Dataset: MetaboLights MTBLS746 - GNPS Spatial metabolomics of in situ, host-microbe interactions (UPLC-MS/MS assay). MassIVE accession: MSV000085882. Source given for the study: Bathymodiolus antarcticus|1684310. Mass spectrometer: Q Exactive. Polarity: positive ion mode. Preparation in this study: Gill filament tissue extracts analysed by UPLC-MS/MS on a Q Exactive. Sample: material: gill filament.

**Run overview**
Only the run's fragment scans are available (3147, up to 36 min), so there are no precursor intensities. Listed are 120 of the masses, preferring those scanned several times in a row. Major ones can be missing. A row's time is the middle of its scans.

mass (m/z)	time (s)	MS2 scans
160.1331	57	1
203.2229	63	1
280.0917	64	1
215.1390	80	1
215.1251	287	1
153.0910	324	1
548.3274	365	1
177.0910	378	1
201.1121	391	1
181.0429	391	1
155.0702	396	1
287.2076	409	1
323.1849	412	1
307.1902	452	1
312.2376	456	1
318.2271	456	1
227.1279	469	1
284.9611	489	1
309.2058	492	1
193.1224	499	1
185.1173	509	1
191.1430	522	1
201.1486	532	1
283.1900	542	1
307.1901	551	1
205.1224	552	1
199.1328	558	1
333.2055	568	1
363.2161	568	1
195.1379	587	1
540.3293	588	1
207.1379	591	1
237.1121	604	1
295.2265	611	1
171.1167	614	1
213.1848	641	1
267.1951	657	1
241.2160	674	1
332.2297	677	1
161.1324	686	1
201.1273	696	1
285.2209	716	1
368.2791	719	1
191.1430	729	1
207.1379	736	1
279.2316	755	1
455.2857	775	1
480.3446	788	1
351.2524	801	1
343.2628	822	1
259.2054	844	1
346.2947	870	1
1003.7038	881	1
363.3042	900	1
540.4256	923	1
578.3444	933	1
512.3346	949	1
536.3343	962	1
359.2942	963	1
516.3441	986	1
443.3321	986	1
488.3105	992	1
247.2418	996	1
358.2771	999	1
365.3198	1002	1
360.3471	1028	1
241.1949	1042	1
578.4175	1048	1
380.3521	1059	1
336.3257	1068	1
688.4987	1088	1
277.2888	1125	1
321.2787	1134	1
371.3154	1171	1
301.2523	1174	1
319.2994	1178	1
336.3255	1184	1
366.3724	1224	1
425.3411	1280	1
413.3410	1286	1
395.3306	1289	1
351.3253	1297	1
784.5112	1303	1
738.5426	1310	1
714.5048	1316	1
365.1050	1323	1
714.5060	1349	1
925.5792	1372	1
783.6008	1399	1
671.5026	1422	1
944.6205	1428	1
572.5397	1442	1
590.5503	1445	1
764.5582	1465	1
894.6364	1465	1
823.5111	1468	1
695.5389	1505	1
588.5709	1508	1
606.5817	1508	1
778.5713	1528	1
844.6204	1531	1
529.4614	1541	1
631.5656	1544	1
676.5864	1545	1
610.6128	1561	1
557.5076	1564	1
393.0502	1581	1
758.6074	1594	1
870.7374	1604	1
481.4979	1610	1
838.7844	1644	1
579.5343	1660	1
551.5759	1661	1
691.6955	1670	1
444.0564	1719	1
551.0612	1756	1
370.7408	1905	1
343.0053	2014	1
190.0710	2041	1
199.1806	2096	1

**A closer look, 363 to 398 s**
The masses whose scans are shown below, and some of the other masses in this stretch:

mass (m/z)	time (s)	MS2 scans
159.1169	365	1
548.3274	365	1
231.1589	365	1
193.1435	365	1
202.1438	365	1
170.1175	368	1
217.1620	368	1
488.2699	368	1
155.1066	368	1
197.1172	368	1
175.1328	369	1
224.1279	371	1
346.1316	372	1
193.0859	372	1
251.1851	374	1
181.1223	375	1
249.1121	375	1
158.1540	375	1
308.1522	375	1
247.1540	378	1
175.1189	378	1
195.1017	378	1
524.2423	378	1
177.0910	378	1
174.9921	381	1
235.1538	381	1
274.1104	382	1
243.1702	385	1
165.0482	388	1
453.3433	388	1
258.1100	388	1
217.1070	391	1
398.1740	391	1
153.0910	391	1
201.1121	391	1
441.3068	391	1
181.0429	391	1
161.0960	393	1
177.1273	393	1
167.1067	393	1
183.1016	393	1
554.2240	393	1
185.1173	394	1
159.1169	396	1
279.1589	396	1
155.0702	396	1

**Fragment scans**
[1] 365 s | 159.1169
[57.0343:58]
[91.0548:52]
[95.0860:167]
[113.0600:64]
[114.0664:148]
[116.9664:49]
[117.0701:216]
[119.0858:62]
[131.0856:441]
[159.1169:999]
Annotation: Composition C12H15+; not identified further.
Peak formulas, by exact mass:
  91.0548 C7H7+
  95.0860 C7H11+
  117.0701 C9H9+
  119.0858 C9H11+
  131.0856 C10H11+
  159.1169 precursor

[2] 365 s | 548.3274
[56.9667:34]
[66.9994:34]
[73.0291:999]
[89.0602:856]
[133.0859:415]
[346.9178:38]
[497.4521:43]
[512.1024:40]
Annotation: Ion C23H50NO13+, likely [M+NH4]+ of C23H46O13; structure open. Likely class: Carboxylic acids and derivatives.
Peak formulas, by exact mass:
  73.0291 C3H5O2+
  89.0602 C4H9O2+
  133.0859 C6H13O3+
Structure candidates for C23H46O13 [M+NH4]+, most likely first:
  0.20 O=COCCOCCOCCOCCOCCOCCOCCOCCOCCOCCOCCO (in silico)
  0.80 other

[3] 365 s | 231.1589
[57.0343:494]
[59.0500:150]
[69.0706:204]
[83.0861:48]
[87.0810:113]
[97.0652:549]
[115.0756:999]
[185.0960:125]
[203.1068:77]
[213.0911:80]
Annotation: Composition C12H23O4+; not identified further.
Peak formulas, by exact mass:
  57.0343 C3H5O+
  59.0500 C3H7O+
  69.0706 C5H9+
  83.0861 C6H11+
  87.0810 C5H11O+
  97.0652 C6H9O+
  115.0756 C6H11O2+

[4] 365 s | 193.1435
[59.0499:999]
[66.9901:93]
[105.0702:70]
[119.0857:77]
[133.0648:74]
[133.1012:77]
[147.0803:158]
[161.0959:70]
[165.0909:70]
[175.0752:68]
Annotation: Ion C9H21O4+, likely [M+H]+ of C9H20O4; structure open. Likely class: Organooxygen compounds.
Peak formulas, by exact mass:
  59.0499 C3H7O+
  105.0702 C8H9+
Structure candidates for C9H20O4 [M+H]+, most likely first:
  0.17 2-[2-(2-hydroxypropoxy)propoxy]propan-1-ol, CC(O)COC(C)COC(C)CO
  0.07 3-[3-(3-hydroxypropoxy)propoxy]propan-1-ol, OCCCOCCCOCCCO
  0.76 other

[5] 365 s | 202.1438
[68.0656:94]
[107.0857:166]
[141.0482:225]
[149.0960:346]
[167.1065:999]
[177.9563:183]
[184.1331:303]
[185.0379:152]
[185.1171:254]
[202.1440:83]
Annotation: Composition C10H20NO3+; not identified further.
Peak formulas, by exact mass:
  107.0857 C8H11+
  149.0960 C10H13O+
  167.1065 C10H15O2+
  184.1331 C10H18NO2+
  185.1171 C10H17O3+
  202.1440 precursor

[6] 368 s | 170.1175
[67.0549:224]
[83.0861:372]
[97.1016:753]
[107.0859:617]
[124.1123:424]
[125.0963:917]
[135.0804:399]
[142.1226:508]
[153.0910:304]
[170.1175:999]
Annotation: Composition C9H16NO2+; not identified further.
Peak formulas, by exact mass:
  67.0549 C5H7+
  83.0861 C6H11+
  97.1016 C7H13+
  107.0859 C8H11+
  124.1123 C8H14N+
  125.0963 C8H13O+
  135.0804 C9H11O+
  142.1226 C8H16NO+
  153.0910 C9H13O2+
  170.1175 precursor
Structure candidates for C9H17NO3 [M+H-H2O]+, most likely first:
  0.10 9-amino-9-oxononanoic acid, NC(=O)CCCCCCCC(=O)O
  0.90 other

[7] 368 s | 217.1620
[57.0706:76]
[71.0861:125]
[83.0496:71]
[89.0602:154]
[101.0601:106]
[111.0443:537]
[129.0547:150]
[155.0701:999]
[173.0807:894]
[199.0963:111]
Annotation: Fragments with one fitting formula: 71.0861 C5H11+.

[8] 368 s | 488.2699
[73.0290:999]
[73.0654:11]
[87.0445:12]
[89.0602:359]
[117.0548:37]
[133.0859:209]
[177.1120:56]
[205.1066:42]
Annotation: Ion formula probably C20H42NO12+.
Peak formulas, by exact mass:
  73.0290 C3H5O2+
  89.0602 C4H9O2+
  133.0859 C6H13O3+
  177.1120 C8H17O4+
  205.1066 C9H17O5+
Structure candidates for C20H38O12 [M+NH4]+, most likely first:
  0.12 O=COCCOCCOCCOCCOCCOCCOCCOCCOCCOC=O (in silico)
  0.07 O=C(O)CCOCCOCCOCCOCCOCCOCCOCCOCCC(=O)O
  0.81 other

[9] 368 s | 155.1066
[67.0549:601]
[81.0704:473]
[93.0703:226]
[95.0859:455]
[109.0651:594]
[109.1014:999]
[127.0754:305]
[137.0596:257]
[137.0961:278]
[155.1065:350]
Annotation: Ion C9H15O2+, likely [M+H]+ of C9H14O2; structure open.
Peak formulas, by exact mass:
  67.0549 C5H7+
  81.0704 C6H9+
  93.0703 C7H9+
  95.0859 C7H11+
  109.0651 C7H9O+
  109.1014 C8H13+
  127.0754 C7H11O2+
  137.0961 C9H13O+
  155.1065 precursor

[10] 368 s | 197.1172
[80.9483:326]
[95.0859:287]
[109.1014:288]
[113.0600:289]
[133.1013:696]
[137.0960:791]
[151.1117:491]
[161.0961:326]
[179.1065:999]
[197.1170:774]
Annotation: Composition C11H17O3+; not identified further.
Peak formulas, by exact mass:
  95.0859 C7H11+
  109.1014 C8H13+
  113.0600 C6H9O2+
  133.1013 C10H13+
  137.0960 C9H13O+
  151.1117 C10H15O+
  161.0961 C11H13O+
  179.1065 C11H15O2+
  197.1170 precursor
Structure candidates for C11H16O3 [M+H]+, most likely first:
  0.18 Loliolide, CC1(C)CC(O)CC2(C)OC(=O)C=C12
  0.82 other

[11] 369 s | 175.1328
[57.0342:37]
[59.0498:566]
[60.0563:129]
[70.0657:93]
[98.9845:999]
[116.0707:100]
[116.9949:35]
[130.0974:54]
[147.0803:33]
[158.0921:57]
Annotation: Composition C9H19O3+; not identified further. Another ion of the same compound would help confirm this. Much of the strong signal is not assigned to this ion.

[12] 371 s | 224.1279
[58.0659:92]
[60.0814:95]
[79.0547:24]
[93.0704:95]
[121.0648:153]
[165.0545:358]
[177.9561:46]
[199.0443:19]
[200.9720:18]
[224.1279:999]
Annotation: Composition C12H18NO3+; not identified further.
Peak formulas, by exact mass:
  58.0659 C3H8N+
  60.0814 C3H10N+
  79.0547 C6H7+
  93.0704 C7H9+
  121.0648 C8H9O+
  165.0545 C9H9O3+
  224.1279 precursor

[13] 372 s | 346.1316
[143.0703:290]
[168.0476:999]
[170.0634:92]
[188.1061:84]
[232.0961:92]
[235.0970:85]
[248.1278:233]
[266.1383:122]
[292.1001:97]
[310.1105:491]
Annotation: Ion formula probably C15H24NO6S+.
Peak formulas, by exact mass:
  143.0703 C7H11O3+
  168.0476 C8H10NOS+
  170.0634 C8H12NOS+
  235.0970 C13H15O4+
  248.1278 C14H18NO3+
  292.1001 C15H18NO3S+
  310.1105 C15H20NO4S+

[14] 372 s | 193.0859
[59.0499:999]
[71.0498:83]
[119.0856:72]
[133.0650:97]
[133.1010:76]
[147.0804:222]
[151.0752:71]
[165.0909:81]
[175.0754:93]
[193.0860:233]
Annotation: Ion C11H13O3+, likely [M+H]+ of C11H12O3; structure open.
Peak formulas, by exact mass:
  59.0499 C3H7O+
  71.0498 C4H7O+
  119.0856 C9H11+
  133.0650 C9H9O+
  147.0804 C10H11O+
  151.0752 C9H11O2+
  165.0909 C10H13O2+
  175.0754 C11H11O2+
  193.0860 precursor

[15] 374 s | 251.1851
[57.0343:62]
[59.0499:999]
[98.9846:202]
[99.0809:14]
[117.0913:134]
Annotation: [M+H]+ of C12H26O5; best candidate, uncertain: Tetrapropylene glycol, CC(O)COC(C)COC(C)COC(C)CO. Likely class: Organooxygen compounds.
Peak formulas, by exact mass:
  57.0343 C3H5O+
  59.0499 C3H7O+
  117.0913 C6H13O2+
Structure candidates for C12H26O5 [M+H]+, most likely first:
  0.53 Tetrapropylene glycol, CC(O)COC(C)COC(C)COC(C)CO
  0.07 CC(O)COCC(C)OC(C)COCC(C)O
  0.06 1-[2-[2-(2-hydroxypropoxy)propoxy]propoxy]propan-2-ol, CC(O)COCC(C)OCC(C)OCC(C)O
  0.04 3-[3-[3-(3-hydroxypropoxy)propoxy]propoxy]propan-1-ol, OCCCOCCCOCCCOCCCO
  0.30 other

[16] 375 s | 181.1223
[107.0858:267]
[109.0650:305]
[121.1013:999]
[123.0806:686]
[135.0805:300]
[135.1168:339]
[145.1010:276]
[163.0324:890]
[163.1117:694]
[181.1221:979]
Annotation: Composition C11H17O2+; not identified further.
Peak formulas, by exact mass:
  107.0858 C8H11+
  109.0650 C7H9O+
  123.0806 C8H11O+
  135.0805 C9H11O+
  135.1168 C10H15+
  145.1010 C11H13+
  163.1117 C11H15O+
  181.1221 precursor

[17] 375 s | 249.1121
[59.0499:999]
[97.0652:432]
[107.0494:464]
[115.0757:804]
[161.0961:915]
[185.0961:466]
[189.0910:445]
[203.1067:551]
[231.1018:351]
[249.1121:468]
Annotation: Composition C14H17O4+; not identified further.
Peak formulas, by exact mass:
  59.0499 C3H7O+
  97.0652 C6H9O+
  107.0494 C7H7O+
  115.0757 C6H11O2+
  161.0961 C11H13O+
  185.0961 C13H13O+
  189.0910 C12H13O2+
  203.1067 C13H15O2+
  231.1018 C14H15O3+
  249.1121 precursor

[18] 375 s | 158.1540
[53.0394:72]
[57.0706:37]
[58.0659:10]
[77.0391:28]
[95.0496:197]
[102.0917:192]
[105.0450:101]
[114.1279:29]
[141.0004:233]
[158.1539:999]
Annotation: Ion C9H20NO+, likely [M+H]+ of C9H19NO; structure open.

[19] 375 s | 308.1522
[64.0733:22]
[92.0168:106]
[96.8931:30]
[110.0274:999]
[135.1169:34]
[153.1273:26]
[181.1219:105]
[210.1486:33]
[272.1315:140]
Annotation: Neutral losses: 2 H2O to 272.1315. Tentative formulas, best first: C13H26NO5S+ 0.86. The first would be C13H25NO5S as [M+H]+. If C13H26NO5S+: fragments: 272.1315 C13H22NO3S+, 181.1219 C11H17O2+, 110.0274 C2H8NO2S+, 92.0168 C2H6NOS+.

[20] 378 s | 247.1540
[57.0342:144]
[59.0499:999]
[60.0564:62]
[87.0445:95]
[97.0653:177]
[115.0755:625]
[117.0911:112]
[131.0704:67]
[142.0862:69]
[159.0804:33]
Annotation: Ion C12H23O5+, likely [M+H]+ of C12H22O5; structure open.
Peak formulas, by exact mass:
  57.0342 C3H5O+
  59.0499 C3H7O+
  87.0445 C4H7O2+
  97.0653 C6H9O+
  115.0755 C6H11O2+
  117.0911 C6H13O2+
  131.0704 C6H11O3+

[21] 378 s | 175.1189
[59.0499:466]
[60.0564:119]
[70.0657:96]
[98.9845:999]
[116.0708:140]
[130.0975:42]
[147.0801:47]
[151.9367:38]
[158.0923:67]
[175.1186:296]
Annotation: Composition C6H15N4O2+; not identified further.

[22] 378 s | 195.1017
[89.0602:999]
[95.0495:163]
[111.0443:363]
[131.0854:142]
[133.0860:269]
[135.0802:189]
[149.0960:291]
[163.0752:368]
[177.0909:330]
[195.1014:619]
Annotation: Ion C11H15O3+, likely [M+H]+ of C11H14O3; structure open.
Peak formulas, by exact mass:
  95.0495 C6H7O+
  111.0443 C6H7O2+
  131.0854 C10H11+
  135.0802 C9H11O+
  149.0960 C10H13O+
  163.0752 C10H11O2+
  177.0909 C11H13O2+
  195.1014 precursor

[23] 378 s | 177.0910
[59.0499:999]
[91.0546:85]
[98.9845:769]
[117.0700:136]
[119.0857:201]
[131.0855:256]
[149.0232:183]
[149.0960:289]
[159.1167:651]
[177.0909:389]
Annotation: Composition C11H13O2+; not identified further.
Peak formulas, by exact mass:
  59.0499 C3H7O+
  91.0546 C7H7+
  117.0700 C9H9+
  119.0857 C9H11+
  131.0855 C10H11+
  149.0960 C10H13O+
  177.0909 precursor
Structure candidates for C11H12O2 [M+H]+, most likely first:
  0.19 Cinnamyl acetate, CC(=O)OCC=Cc1ccccc1
  0.81 other

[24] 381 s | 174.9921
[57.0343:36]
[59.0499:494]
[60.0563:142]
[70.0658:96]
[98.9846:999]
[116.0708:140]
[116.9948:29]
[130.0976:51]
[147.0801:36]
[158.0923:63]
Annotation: No confident match or formula.

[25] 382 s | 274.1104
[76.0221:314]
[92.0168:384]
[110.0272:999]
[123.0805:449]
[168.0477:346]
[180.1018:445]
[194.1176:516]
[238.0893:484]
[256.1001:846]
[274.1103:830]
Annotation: Neutral losses: H2O to 256.1001, 2 H2O to 238.0893. Tentative formulas, best first: C12H20NO4S+ 0.90. The first would be C12H19NO4S as [M+H]+. If C12H20NO4S+: fragment formulas: 256.1001 C12H18NO3S+, 238.0893 C12H16NO2S+, 194.1176 C11H16NO2+, 180.1018 C10H14NO2+, 168.0477 C8H10NOS+, 123.0805 C8H11O+, 110.0272 C2H8NO2S+, 92.0168 C2H6NOS+, 76.0221 C2H6NS+.

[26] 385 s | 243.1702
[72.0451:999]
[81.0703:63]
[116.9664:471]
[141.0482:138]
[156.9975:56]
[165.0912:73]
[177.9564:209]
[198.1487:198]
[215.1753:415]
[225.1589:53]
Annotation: Ion formula probably C12H23N2O3+.
Peak formulas, by exact mass:
  72.0451 C3H6NO+
  81.0703 C6H9+
  165.0912 C10H13O2+
  198.1487 C11H20NO2+
  215.1753 C11H23N2O2+

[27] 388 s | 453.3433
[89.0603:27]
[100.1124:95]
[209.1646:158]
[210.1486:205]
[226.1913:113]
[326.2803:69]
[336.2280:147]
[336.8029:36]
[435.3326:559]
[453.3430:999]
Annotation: Composition C24H45N4O4+; not identified further. Likely class: Lactams.
Peak formulas, by exact mass:
  100.1124 C6H14N+
  209.1646 C12H21N2O+
  210.1486 C12H20NO2+
  226.1913 C12H24N3O+
  326.2803 C18H36N3O2+
  336.2280 C18H30N3O3+
  453.3430 precursor

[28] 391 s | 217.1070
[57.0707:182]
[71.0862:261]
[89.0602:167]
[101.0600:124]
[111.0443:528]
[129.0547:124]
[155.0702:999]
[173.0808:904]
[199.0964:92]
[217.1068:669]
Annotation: Composition C10H17O5+; not identified further.
Peak formulas, by exact mass:
  57.0707 C4H9+
  71.0862 C5H11+
  89.0602 C4H9O2+
  101.0600 C5H9O2+
  111.0443 C6H7O2+
  129.0547 C6H9O3+
  155.0702 C8H11O3+
  173.0808 C8H13O4+
  199.0964 C10H15O4+
  217.1068 precursor

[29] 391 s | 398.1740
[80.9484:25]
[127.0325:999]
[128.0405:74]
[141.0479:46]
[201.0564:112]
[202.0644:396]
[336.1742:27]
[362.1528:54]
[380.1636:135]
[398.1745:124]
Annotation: Ion formula probably C18H28N3O5S+.
Peak formulas, by exact mass:
  127.0325 C5H7N2S+
  141.0479 C6H9N2S+
  201.0564 C7H11N3O2S+•
  202.0644 C7H12N3O2S+
  380.1636 C18H26N3O4S+
  398.1745 precursor

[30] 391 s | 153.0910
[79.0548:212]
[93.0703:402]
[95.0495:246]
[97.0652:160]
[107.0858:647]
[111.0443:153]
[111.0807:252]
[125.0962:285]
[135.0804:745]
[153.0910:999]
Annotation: Ion C9H13O2+, likely [M+H]+ of C9H12O2; structure open.
Peak formulas, by exact mass:
  79.0548 C6H7+
  93.0703 C7H9+
  95.0495 C6H7O+
  97.0652 C6H9O+
  107.0858 C8H11+
  111.0443 C6H7O2+
  111.0807 C7H11O+
  125.0962 C8H13O+
  135.0804 C9H11O+
  153.0910 precursor

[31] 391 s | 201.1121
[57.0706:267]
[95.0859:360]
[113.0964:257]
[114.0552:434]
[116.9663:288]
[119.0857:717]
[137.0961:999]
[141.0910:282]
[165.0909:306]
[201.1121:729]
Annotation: Composition C10H17O4+; not identified further.
Peak formulas, by exact mass:
  57.0706 C4H9+
  95.0859 C7H11+
  113.0964 C7H13O+
  119.0857 C9H11+
  137.0961 C9H13O+
  141.0910 C8H13O2+
  165.0909 C10H13O2+
  201.1121 precursor

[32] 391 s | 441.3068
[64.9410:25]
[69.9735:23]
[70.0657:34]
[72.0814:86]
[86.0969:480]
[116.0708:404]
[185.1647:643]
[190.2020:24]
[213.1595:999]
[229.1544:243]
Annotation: Ion C22H41N4O5+, likely [M+H]+ of C22H40N4O5; structure open.
Peak formulas, by exact mass:
  72.0814 C4H10N+
  86.0969 C5H12N+
  116.0708 C5H10NO2+
  185.1647 C10H21N2O+
  213.1595 C11H21N2O2+
  229.1544 C11H21N2O3+

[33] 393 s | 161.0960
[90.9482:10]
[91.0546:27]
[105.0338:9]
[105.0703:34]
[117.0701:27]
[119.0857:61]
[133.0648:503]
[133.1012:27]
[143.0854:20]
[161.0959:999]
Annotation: Composition C11H13O+; not identified further.
Peak formulas, by exact mass:
  91.0546 C7H7+
  105.0703 C8H9+
  117.0701 C9H9+
  119.0857 C9H11+
  133.0648 C9H9O+
  133.1012 C10H13+
  161.0959 precursor

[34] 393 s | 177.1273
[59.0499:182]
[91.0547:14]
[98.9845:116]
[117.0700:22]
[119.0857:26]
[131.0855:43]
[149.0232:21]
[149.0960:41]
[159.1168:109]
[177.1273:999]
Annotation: Composition C12H17O+; not identified further.
Peak formulas, by exact mass:
  59.0499 C3H7O+
  91.0547 C7H7+
  117.0700 C9H9+
  119.0857 C9H11+
  131.0855 C10H11+
  149.0960 C10H13O+
  159.1168 C12H15+
  177.1273 precursor

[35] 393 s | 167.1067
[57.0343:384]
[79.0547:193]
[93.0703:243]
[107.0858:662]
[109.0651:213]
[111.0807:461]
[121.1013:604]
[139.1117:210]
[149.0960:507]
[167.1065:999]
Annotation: Composition C10H15O2+; not identified further.
Peak formulas, by exact mass:
  57.0343 C3H5O+
  79.0547 C6H7+
  93.0703 C7H9+
  107.0858 C8H11+
  109.0651 C7H9O+
  111.0807 C7H11O+
  139.1117 C9H15O+
  149.0960 C10H13O+
  167.1065 precursor

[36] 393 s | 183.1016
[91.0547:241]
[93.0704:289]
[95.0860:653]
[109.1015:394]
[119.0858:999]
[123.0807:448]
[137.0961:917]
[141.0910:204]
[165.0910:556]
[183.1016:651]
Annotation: Composition C10H15O3+; not identified further.
Peak formulas, by exact mass:
  91.0547 C7H7+
  93.0704 C7H9+
  95.0860 C7H11+
  109.1015 C8H13+
  119.0858 C9H11+
  123.0807 C8H11O+
  137.0961 C9H13O+
  141.0910 C8H13O2+
  165.0910 C10H13O2+
  183.1016 precursor

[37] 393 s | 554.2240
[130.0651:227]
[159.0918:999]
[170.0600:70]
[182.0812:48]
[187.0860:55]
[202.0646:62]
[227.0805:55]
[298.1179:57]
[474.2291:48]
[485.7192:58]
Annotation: Ion C27H32N5O8+, likely [M+H]+ of C27H31N5O8; structure open. Likely class: Polypeptides.
Peak formulas, by exact mass:
  130.0651 C9H8N+
  159.0918 C10H11N2+
  170.0600 C11H8NO+
  182.0812 C9H12NO3+

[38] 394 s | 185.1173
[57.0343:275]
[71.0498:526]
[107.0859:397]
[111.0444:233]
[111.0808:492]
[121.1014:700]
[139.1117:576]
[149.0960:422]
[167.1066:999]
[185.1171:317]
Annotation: Ion C10H17O3+, likely [M+H]+ of C10H16O3; structure open.
Peak formulas, by exact mass:
  57.0343 C3H5O+
  71.0498 C4H7O+
  107.0859 C8H11+
  111.0444 C6H7O2+
  111.0808 C7H11O+
  139.1117 C9H15O+
  149.0960 C10H13O+
  167.1066 C10H15O2+
  185.1171 precursor

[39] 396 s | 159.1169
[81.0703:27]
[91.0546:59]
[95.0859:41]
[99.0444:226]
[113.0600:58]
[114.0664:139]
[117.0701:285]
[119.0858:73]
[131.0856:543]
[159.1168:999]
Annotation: Composition C12H15+; not identified further.
Peak formulas, by exact mass:
  81.0703 C6H9+
  91.0546 C7H7+
  95.0859 C7H11+
  117.0701 C9H9+
  119.0858 C9H11+
  131.0856 C10H11+
  159.1168 precursor

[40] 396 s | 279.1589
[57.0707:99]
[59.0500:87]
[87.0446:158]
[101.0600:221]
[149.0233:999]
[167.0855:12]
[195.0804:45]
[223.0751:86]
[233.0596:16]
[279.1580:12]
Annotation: Ion C16H23O4+, likely [M+H]+ of C16H22O4; structure open.
Peak formulas, by exact mass:
  57.0707 C4H9+
  59.0500 C3H7O+
  87.0446 C4H7O2+
  101.0600 C5H9O2+
  149.0233 C8H5O3+
  195.0804 C14H11O+
  279.1580 precursor

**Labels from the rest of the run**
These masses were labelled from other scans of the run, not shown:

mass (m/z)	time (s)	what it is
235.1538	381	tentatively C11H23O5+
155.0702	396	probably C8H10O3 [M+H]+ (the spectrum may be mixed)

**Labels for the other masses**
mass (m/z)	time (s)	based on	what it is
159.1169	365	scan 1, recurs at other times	C12H15+ (perhaps background, or a peak's tail)
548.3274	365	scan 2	probably C23H46O13 [M+NH4]+, in a PEG-type series, so probably a contaminant
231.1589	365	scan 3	C12H23O4+
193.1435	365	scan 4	probably C9H20O4 [M+H]+
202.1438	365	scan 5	C10H20NO3+
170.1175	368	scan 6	C9H16NO2+
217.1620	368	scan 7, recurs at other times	not assigned (perhaps background, or a peak's tail)
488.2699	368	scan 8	tentatively C20H42NO12+, in a PEG-type series, so probably a contaminant
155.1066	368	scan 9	probably C9H14O2 [M+H]+
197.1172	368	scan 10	C11H17O3+
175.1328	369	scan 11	probably C9H19O3+ (the spectrum may be mixed)
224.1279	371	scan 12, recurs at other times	C12H18NO3+ (perhaps background, or a peak's tail)
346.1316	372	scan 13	tentatively C15H24NO6S+
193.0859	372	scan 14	probably C11H12O3 [M+H]+
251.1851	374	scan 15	tentatively Tetrapropylene glycol, C12H26O5 [M+H]+, usually a lab contaminant
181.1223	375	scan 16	C11H17O2+
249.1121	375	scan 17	C14H17O4+
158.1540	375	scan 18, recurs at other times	probably C9H19NO [M+H]+ (perhaps background, or a peak's tail)
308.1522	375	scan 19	not assigned
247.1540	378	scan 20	probably C12H22O5 [M+H]+
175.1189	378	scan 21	probably C6H15N4O2+
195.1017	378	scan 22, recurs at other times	probably C11H14O3 [M+H]+ (perhaps background, or a peak's tail)
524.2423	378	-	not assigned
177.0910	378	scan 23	C11H13O2+
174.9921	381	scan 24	not assigned
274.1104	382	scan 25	not assigned
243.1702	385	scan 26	tentatively C12H23N2O3+
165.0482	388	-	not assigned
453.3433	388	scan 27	C24H45N4O4+
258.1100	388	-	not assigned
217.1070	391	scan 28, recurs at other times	C10H17O5+ (perhaps background, or a peak's tail)
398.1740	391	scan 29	tentatively C18H28N3O5S+
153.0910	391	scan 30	probably C9H12O2 [M+H]+
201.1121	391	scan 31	C10H17O4+
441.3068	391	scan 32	probably C22H40N4O5 [M+H]+
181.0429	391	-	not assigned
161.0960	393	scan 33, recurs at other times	C11H13O+ (perhaps background, or a peak's tail)
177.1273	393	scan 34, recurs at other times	C12H17O+ (perhaps background, or a peak's tail)
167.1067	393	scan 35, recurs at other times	C10H15O2+ (perhaps background, or a peak's tail)
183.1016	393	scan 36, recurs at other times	C10H15O3+ (perhaps background, or a peak's tail)
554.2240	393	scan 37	probably C27H31N5O8 [M+H]+
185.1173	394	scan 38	probably C10H16O3 [M+H]+
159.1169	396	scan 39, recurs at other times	C12H15+ (perhaps background, or a peak's tail)
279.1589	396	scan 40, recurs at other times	probably C16H22O4 [M+H]+ (perhaps background, or a peak's tail)